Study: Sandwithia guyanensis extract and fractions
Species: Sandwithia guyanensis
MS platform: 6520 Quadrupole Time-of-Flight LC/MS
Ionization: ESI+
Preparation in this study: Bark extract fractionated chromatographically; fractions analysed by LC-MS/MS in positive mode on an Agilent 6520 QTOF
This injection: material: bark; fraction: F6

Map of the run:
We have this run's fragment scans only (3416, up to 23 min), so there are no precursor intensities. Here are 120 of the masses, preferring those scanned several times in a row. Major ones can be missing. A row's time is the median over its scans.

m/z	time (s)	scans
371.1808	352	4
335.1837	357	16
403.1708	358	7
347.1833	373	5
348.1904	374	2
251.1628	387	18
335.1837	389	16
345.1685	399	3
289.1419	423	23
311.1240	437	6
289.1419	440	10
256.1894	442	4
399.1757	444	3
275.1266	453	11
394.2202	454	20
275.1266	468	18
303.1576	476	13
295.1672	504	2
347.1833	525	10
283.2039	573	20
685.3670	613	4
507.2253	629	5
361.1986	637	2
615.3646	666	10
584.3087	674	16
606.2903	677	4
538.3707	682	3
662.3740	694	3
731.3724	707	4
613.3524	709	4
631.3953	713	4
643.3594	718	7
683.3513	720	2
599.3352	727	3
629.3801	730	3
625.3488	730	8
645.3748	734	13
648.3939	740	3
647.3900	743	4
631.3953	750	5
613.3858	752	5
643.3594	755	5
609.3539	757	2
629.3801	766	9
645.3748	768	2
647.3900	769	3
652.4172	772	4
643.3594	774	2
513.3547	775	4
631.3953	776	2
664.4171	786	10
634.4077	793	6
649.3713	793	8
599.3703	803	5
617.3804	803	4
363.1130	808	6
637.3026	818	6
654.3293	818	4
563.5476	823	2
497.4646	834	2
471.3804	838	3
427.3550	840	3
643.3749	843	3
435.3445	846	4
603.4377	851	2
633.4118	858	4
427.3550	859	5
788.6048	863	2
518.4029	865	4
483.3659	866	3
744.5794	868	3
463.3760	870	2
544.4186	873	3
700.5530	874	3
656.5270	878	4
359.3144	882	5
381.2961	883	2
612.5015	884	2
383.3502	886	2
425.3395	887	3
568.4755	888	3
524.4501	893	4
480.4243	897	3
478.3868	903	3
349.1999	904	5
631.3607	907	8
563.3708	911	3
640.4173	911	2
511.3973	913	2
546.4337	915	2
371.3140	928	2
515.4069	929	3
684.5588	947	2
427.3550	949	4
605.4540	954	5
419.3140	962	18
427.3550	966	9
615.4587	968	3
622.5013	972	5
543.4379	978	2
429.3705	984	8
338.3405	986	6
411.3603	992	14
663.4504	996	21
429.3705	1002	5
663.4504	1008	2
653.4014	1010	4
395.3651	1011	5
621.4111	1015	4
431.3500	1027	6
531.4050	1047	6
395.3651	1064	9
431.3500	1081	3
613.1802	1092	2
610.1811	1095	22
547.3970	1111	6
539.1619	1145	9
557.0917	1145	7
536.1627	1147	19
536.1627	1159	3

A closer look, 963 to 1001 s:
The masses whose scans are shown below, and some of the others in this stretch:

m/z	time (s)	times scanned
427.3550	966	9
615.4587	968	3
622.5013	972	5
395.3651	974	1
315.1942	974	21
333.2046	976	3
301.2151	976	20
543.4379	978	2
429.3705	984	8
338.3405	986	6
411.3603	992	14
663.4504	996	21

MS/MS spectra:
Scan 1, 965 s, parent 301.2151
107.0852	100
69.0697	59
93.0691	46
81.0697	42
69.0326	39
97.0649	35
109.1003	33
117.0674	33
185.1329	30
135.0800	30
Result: Ion formula C20H29O2+; adduct and structure open.
Fragment ions: 69.0326 C4H5O+; 69.0697 C5H9+; 81.0697 C6H9+; 93.0691 C7H9+; 97.0649 C6H9O+; 107.0852 C8H11+ loss of C12H18O2; 109.1003 C8H13+ loss of C12H16O2; 135.0800 C9H11O+ loss of C11H18O; 185.1329 C14H17+ loss of C6H12O2

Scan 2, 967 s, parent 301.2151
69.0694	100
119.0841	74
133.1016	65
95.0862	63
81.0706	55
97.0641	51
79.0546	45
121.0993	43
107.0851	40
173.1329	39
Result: Ion formula C20H29O2+; adduct and structure open.
Fragment ions: 69.0694 C5H9+; 79.0546 C6H7+; 81.0706 C6H9+; 95.0862 C7H11+; 97.0641 C6H9O+; 107.0851 C8H11+ loss of C12H18O2; 133.1016 C10H13+ loss of C10H16O2; 173.1329 C13H17+ loss of C7H12O2

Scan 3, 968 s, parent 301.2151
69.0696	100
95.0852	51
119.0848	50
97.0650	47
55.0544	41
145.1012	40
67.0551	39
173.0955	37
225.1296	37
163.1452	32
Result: Ion formula C20H29O2+; adduct and structure open.
Fragment ions: 55.0544 C4H7+; 67.0551 C5H7+; 69.0696 C5H9+; 95.0852 C7H11+; 97.0650 C6H9O+; 119.0848 C9H11+ loss of C11H18O2; 145.1012 C11H13+ loss of C9H16O2; 173.0955 C12H13O+ loss of C8H16O
Candidates for C20H28O2 [M+H]+, with the chance of each: 4-oxoretinol, CC(C=CC1=C(C)C(=O)CCC1(C)C)=CC=CC(C)=CCO, p=10%; CC(C=CC1=C(C)CCCC1(C)C)=CC=CC(C)C(=O)C=O, p=5%; not listed, p=85%

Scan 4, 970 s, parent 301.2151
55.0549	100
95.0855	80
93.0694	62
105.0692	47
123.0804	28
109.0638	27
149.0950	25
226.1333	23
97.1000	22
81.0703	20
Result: Ion formula C20H29O2+; adduct and structure open.
Fragment ions: 55.0549 C4H7+; 81.0703 C6H9+; 93.0694 C7H9+; 95.0855 C7H11+; 105.0692 C8H9+ loss of C12H20O2; 109.0638 C7H9O+ loss of C13H20O; 123.0804 C8H11O+ loss of C12H18O

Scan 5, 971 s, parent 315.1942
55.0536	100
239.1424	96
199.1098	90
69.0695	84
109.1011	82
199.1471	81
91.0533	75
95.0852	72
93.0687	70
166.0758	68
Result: Ion formula C20H27O3+; adduct and structure open.
Fragment ions: 55.0536 C4H7+; 69.0695 C5H9+; 91.0533 C7H7+; 95.0852 C7H11+; 109.1011 C8H13+; 239.1424 C17H19O+ loss of C3H8O2

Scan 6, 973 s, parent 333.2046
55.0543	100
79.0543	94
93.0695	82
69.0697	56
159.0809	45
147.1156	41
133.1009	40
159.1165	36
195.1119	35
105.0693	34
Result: C20H29O4+; most likely C20H28O4 as [M+H]+. No structure assigned.

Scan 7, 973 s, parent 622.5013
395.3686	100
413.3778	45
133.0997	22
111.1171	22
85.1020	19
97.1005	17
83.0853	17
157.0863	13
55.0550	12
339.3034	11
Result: Tentative composition C37H68NO6+.
Fragment ions: 55.0550 C4H7+; 83.0853 C6H11+; 85.1020 C6H13+; 97.1005 C7H13+; 111.1171 C8H15+; 157.0863 C8H13O3+; 339.3034 C25H39+; 413.3778 C29H49O+

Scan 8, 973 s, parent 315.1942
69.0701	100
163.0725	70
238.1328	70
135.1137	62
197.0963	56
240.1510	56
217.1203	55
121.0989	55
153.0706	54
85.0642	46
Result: C20H27O3+; most likely C20H26O3 as [M+H]+. No structure assigned.

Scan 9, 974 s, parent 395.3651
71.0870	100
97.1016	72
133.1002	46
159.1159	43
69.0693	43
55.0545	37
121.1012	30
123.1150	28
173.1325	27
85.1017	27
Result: Ion formula C29H47+; adduct and structure open. Class: Steroids and steroid derivatives.
Fragment ions: 55.0545 C4H7+; 69.0693 C5H9+; 85.1017 C6H13+; 97.1016 C7H13+; 159.1159 C12H15+; 173.1325 C13H17+

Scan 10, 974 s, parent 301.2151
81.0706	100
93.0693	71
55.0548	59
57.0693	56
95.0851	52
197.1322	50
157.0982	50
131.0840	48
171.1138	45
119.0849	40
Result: Ion formula C20H29O2+; adduct and structure open.
Fragment ions: 55.0548 C4H7+; 57.0693 C4H9+; 81.0706 C6H9+; 93.0693 C7H9+; 95.0851 C7H11+; 119.0849 C9H11+ loss of C11H18O2; 197.1322 C15H17+ loss of C5H12O2

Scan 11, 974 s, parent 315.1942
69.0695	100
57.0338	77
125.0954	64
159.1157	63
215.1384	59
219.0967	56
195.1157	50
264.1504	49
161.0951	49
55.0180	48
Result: Ion formula C20H27O3+; adduct and structure open.

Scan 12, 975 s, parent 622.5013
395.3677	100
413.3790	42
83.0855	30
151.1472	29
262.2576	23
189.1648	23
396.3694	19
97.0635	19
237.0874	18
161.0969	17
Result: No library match. No formula scored well. Low-mass fragments fit 83.0855 C6H11+.

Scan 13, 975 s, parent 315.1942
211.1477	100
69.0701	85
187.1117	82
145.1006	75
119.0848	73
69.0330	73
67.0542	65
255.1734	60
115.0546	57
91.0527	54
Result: Ion formula C20H27O3+; adduct and structure open.
Fragment ions: 67.0542 C5H7+; 69.0330 C4H5O+; 69.0701 C5H9+; 115.0546 C9H7+; 119.0848 C9H11+ loss of C11H16O3; 145.1006 C11H13+ loss of C9H14O3; 187.1117 C13H15O+ loss of C7H12O2; 211.1477 C16H19+ loss of C4H8O3; 255.1734 C18H23O+ loss of C2H4O2
Candidates for C20H26O3 [M+H]+, with the chance of each: Sikkimenoid E from S.guyanensis, C=C1CCC2C(C3C(C)C(=O)C4=C(C(=O)C(C)C4O)C13)C2(C)C, p=6%; 4-Oxoretinoic acid, CC(C=CC1=C(C)C(=O)CCC1(C)C)=CC=CC(C)=CC(=O)O, p=6%; not listed, p=88%

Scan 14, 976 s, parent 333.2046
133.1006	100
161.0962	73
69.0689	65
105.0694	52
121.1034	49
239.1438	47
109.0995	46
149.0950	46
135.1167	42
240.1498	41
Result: Ion formula C20H29O4+; adduct and structure open.

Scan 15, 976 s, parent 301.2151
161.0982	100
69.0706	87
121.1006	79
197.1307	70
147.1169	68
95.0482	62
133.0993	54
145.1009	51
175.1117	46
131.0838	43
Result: Ion formula C20H29O2+; adduct and structure open.

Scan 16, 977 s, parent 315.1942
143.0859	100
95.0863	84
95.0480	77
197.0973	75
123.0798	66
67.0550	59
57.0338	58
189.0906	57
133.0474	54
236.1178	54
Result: Ion formula C20H27O3+; adduct and structure open.

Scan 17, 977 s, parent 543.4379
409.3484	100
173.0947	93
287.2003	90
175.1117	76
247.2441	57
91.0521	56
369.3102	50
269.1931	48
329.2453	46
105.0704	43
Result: Tentative composition C35H59O4+.

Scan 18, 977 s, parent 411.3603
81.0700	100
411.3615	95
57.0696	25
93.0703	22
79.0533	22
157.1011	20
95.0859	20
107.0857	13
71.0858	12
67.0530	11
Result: Tentative composition C29H47O+.
Fragment ions: 57.0696 C4H9+; 71.0858 C5H11+; 79.0533 C6H7+; 81.0700 C6H9+; 93.0703 C7H9+; 95.0859 C7H11+; 107.0857 C8H11+; 157.1011 C12H13+; 411.3615 C29H47O+ precursor

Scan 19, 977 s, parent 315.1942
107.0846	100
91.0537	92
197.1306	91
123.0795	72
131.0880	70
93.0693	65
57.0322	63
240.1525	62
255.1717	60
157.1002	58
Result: Ion formula C20H27O3+; adduct and structure open.

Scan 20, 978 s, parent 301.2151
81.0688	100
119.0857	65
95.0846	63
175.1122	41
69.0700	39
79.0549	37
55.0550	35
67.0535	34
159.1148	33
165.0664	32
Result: Ion formula C20H29O2+; adduct and structure open.

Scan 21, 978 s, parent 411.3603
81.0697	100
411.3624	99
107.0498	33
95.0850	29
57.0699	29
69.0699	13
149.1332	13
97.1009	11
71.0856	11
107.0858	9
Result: Tentatively Stigmasta-3,5-dien-7-one, CCC(CCC(C)C1CCC2C3C(=O)C=C4C=CCCC4(C)C3CCC12C)C(C)C or a related isomer (C29H46O, [M+H]+). Class: Steroids and steroid derivatives.
Fragment ions: 57.0699 C4H9+; 69.0699 C5H9+; 71.0856 C5H11+; 81.0697 C6H9+; 95.0850 C7H11+; 97.1009 C7H13+; 107.0498 C7H7O+; 107.0858 C8H11+; 149.1332 C11H17+; 411.3624 C29H47O+ precursor
Candidates for C29H46O [M+H]+, with the chance of each: Stigmasta-3,5-dien-7-one, CCC(CCC(C)C1CCC2C3C(=O)C=C4C=CCCC4(C)C3CCC12C)C(C)C, p=31%; Stigmasta-4,6-dien-3-one, CCC(CCC(C)C1CCC2C3C=CC4=CC(=O)CCC4(C)C3CCC12C)C(C)C, p=6%; CCC(CCC(C)C1CCC2C3CC(=O)C4=CC=CCC4(C)C3CCC12C)C(C)C, p=5%; not listed, p=58%

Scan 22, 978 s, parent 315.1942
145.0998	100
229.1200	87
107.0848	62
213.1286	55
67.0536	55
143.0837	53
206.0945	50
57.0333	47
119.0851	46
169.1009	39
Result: Ion formula C20H27O3+; adduct and structure open.

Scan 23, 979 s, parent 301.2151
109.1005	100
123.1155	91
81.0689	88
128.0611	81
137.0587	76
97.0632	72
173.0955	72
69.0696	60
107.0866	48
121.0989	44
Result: Ion formula C20H29O2+; adduct and structure open.

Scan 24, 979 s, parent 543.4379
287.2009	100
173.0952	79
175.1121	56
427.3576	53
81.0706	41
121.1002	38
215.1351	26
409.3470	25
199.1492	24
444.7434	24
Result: Tentative composition C35H59O4+.
Fragment ions: 81.0706 C6H9+; 173.0952 C12H13O+; 175.1121 C12H15O+; 199.1492 C15H19+; 287.2009 C19H27O2+; 409.3470 C29H45O+ loss of C6H14O3; 427.3576 C29H47O2+ loss of C6H12O2

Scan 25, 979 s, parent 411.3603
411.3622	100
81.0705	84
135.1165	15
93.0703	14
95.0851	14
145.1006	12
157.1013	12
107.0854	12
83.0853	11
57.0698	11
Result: Ion formula C29H47O+; adduct and structure open. Class: Steroids and steroid derivatives.
Fragment ions: 57.0698 C4H9+; 81.0705 C6H9+; 83.0853 C6H11+; 93.0703 C7H9+; 95.0851 C7H11+; 107.0854 C8H11+; 135.1165 C10H15+; 145.1006 C11H13+; 157.1013 C12H13+; 411.3622 C29H47O+ precursor

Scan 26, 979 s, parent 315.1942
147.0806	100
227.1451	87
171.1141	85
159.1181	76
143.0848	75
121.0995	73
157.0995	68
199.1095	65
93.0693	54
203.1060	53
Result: C20H27O3+; most likely C20H26O3 as [M+H]+. No structure assigned.

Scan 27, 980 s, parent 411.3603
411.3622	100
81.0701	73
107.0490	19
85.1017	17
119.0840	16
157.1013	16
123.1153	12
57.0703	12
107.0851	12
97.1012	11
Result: Ion formula C29H47O+; adduct and structure open.
Fragment ions: 57.0703 C4H9+; 81.0701 C6H9+; 85.1017 C6H13+; 97.1012 C7H13+; 107.0490 C7H7O+; 107.0851 C8H11+; 157.1013 C12H13+; 411.3622 C29H47O+ precursor

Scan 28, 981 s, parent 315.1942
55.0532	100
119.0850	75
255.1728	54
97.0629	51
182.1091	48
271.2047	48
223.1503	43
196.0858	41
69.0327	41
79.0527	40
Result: Ion formula C20H27O3+; adduct and structure open.

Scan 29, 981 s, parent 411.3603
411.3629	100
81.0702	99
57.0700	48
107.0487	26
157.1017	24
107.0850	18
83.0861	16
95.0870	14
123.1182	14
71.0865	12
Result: Ion formula C29H47O+; adduct and structure open.
Fragment ions: 57.0700 C4H9+; 71.0865 C5H11+; 81.0702 C6H9+; 83.0861 C6H11+; 107.0487 C7H7O+; 107.0850 C8H11+; 157.1017 C12H13+; 411.3629 C29H47O+ precursor

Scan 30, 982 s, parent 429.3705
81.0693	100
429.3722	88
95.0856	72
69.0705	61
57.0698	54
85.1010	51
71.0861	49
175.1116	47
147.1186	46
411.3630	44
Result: C29H49O2+; most likely C29H48O2 as [M+H]+. No structure assigned.
Fragment ions: 57.0698 C4H9+; 69.0705 C5H9+; 71.0861 C5H11+; 81.0693 C6H9+; 85.1010 C6H13+; 95.0856 C7H11+; 175.1116 C12H15O+; 411.3630 C29H47O+ loss of H2O; 429.3722 C29H49O2+ precursor
Candidates for C29H48O2 [M+H]+, with the chance of each: CCC(CCC(C)C1CCC2C3C(=O)C=C4CC(O)CCC4(C)C3CCC12C)C(C)C, p=46%; Stigmastane-3,6-dione, CCC(CCC(C)C1CCC2C3CC(=O)C4CC(=O)CCC4(C)C3CCC12C)C(C)C, p=8%; CCC(CCC(C)C1CCC2C3C(C=O)=C4CC(O)CCC4(C)C3CCC12C)C(C)C, p=4%; CCC(CCC(C)C1CCC2C3C(=O)C(=O)C4CCCCC4(C)C3CCC12C)C(C)C, p=3%; not listed, p=39%

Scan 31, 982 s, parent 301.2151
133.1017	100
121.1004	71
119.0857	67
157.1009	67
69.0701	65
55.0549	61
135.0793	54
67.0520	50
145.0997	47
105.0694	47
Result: Ion formula C20H29O2+; adduct and structure open.
Fragment ions: 55.0549 C4H7+; 69.0701 C5H9+; 105.0694 C8H9+ loss of C12H20O2; 119.0857 C9H11+ loss of C11H18O2; 133.1017 C10H13+ loss of C10H16O2; 157.1009 C12H13+ loss of C8H16O2

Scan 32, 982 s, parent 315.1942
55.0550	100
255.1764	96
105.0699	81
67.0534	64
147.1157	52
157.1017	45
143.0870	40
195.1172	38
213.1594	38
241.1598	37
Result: Ion formula C20H27O3+; adduct and structure open.
Fragment ions: 55.0550 C4H7+; 67.0534 C5H7+; 105.0699 C8H9+; 157.1017 C12H13+ loss of C8H14O3; 195.1172 C15H15+ loss of C5H12O3; 241.1598 C17H21O+ loss of C3H6O2

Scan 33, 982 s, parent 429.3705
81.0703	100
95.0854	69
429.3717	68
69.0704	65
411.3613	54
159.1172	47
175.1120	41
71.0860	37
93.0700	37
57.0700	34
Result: C29H49O2+; most likely C29H48O2 as [M+H]+. No structure assigned. Class: Steroids and steroid derivatives.
Fragment ions: 57.0700 C4H9+; 69.0704 C5H9+; 71.0860 C5H11+; 81.0703 C6H9+; 93.0700 C7H9+; 95.0854 C7H11+; 159.1172 C12H15+; 175.1120 C12H15O+; 411.3613 C29H47O+ loss of H2O; 429.3717 C29H49O2+ precursor
Candidates for C29H48O2 [M+H]+, with the chance of each: CCC(CCC(C)C1CCC2C3C(=O)C=C4CC(O)CCC4(C)C3CCC12C)C(C)C, p=46%; Stigmastane-3,6-dione, CCC(CCC(C)C1CCC2C3CC(=O)C4CC(=O)CCC4(C)C3CCC12C)C(C)C, p=8%; CCC(CCC(C)C1CCC2C3C(C=O)=C4CC(O)CCC4(C)C3CCC12C)C(C)C, p=4%; CCC(CCC(C)C1CCC2C3C(=O)C(=O)C4CCCCC4(C)C3CCC12C)C(C)C, p=3%; not listed, p=39%

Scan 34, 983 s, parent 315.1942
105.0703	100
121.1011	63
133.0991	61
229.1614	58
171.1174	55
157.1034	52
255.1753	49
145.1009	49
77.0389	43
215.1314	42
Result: Ion formula C20H27O3+; adduct and structure open.
Fragment ions: 77.0389 C6H5+; 105.0703 C8H9+; 145.1009 C11H13+ loss of C9H14O3; 171.1174 C13H15+ loss of C7H12O3; 255.1753 C18H23O+ loss of C2H4O2

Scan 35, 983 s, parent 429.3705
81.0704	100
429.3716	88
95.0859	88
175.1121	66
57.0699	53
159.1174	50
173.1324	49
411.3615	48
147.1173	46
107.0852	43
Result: C29H49O2+; most likely C29H48O2 as [M+H]+. No structure assigned.
Fragment ions: 57.0699 C4H9+; 81.0704 C6H9+; 95.0859 C7H11+; 107.0852 C8H11+; 147.1173 C11H15+; 159.1174 C12H15+; 173.1324 C13H17+; 175.1121 C12H15O+; 411.3615 C29H47O+ loss of H2O; 429.3716 C29H49O2+ precursor
Candidates for C29H48O2 [M+H]+, with the chance of each: CCC(CCC(C)C1CCC2C3C(=O)C=C4CC(O)CCC4(C)C3CCC12C)C(C)C, p=46%; Stigmastane-3,6-dione, CCC(CCC(C)C1CCC2C3CC(=O)C4CC(=O)CCC4(C)C3CCC12C)C(C)C, p=8%; CCC(CCC(C)C1CCC2C3C(C=O)=C4CC(O)CCC4(C)C3CCC12C)C(C)C, p=4%; CCC(CCC(C)C1CCC2C3C(=O)C(=O)C4CCCCC4(C)C3CCC12C)C(C)C, p=3%; not listed, p=39%

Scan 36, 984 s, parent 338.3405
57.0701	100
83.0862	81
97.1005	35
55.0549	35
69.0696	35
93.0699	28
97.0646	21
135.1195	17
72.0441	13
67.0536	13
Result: C22H44NO+; most likely C22H43NO as [M+H]+. No structure assigned.
Fragment ions: 55.0549 C4H7+; 57.0701 C4H9+; 67.0536 C5H7+; 69.0696 C5H9+; 72.0441 C3H6NO+; 83.0862 C6H11+; 93.0699 C7H9+; 97.0646 C6H9O+; 97.1005 C7H13+

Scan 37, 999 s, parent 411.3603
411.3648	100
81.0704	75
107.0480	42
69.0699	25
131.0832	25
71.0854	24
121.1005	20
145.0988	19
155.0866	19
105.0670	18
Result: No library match. No formula scored well. Low-mass fragments fit 81.0704 C6H9+, 71.0854 C5H11+, 69.0699 C5H9+.

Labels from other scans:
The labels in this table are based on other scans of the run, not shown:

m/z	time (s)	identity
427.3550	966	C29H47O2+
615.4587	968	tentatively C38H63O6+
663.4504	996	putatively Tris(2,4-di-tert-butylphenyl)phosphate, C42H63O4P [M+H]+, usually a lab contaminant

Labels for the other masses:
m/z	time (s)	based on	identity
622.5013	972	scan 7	tentatively C37H68NO6+
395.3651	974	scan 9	C29H47+
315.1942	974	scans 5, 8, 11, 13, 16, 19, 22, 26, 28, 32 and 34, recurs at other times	probably C20H26O3 [M+H]+ (perhaps background, or a peak's tail)
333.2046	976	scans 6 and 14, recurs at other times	probably C20H28O4 [M+H]+ (perhaps background, or a peak's tail)
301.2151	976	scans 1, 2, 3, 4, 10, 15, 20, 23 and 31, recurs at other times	C20H29O2+ (perhaps background, or a peak's tail)
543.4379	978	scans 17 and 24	tentatively C35H59O4+
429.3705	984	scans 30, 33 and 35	probably C29H48O2 [M+H]+
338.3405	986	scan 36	probably C22H43NO [M+H]+
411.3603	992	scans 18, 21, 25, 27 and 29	tentatively Stigmasta-3,5-dien-7-one or an isomer, C29H46O [M+H]+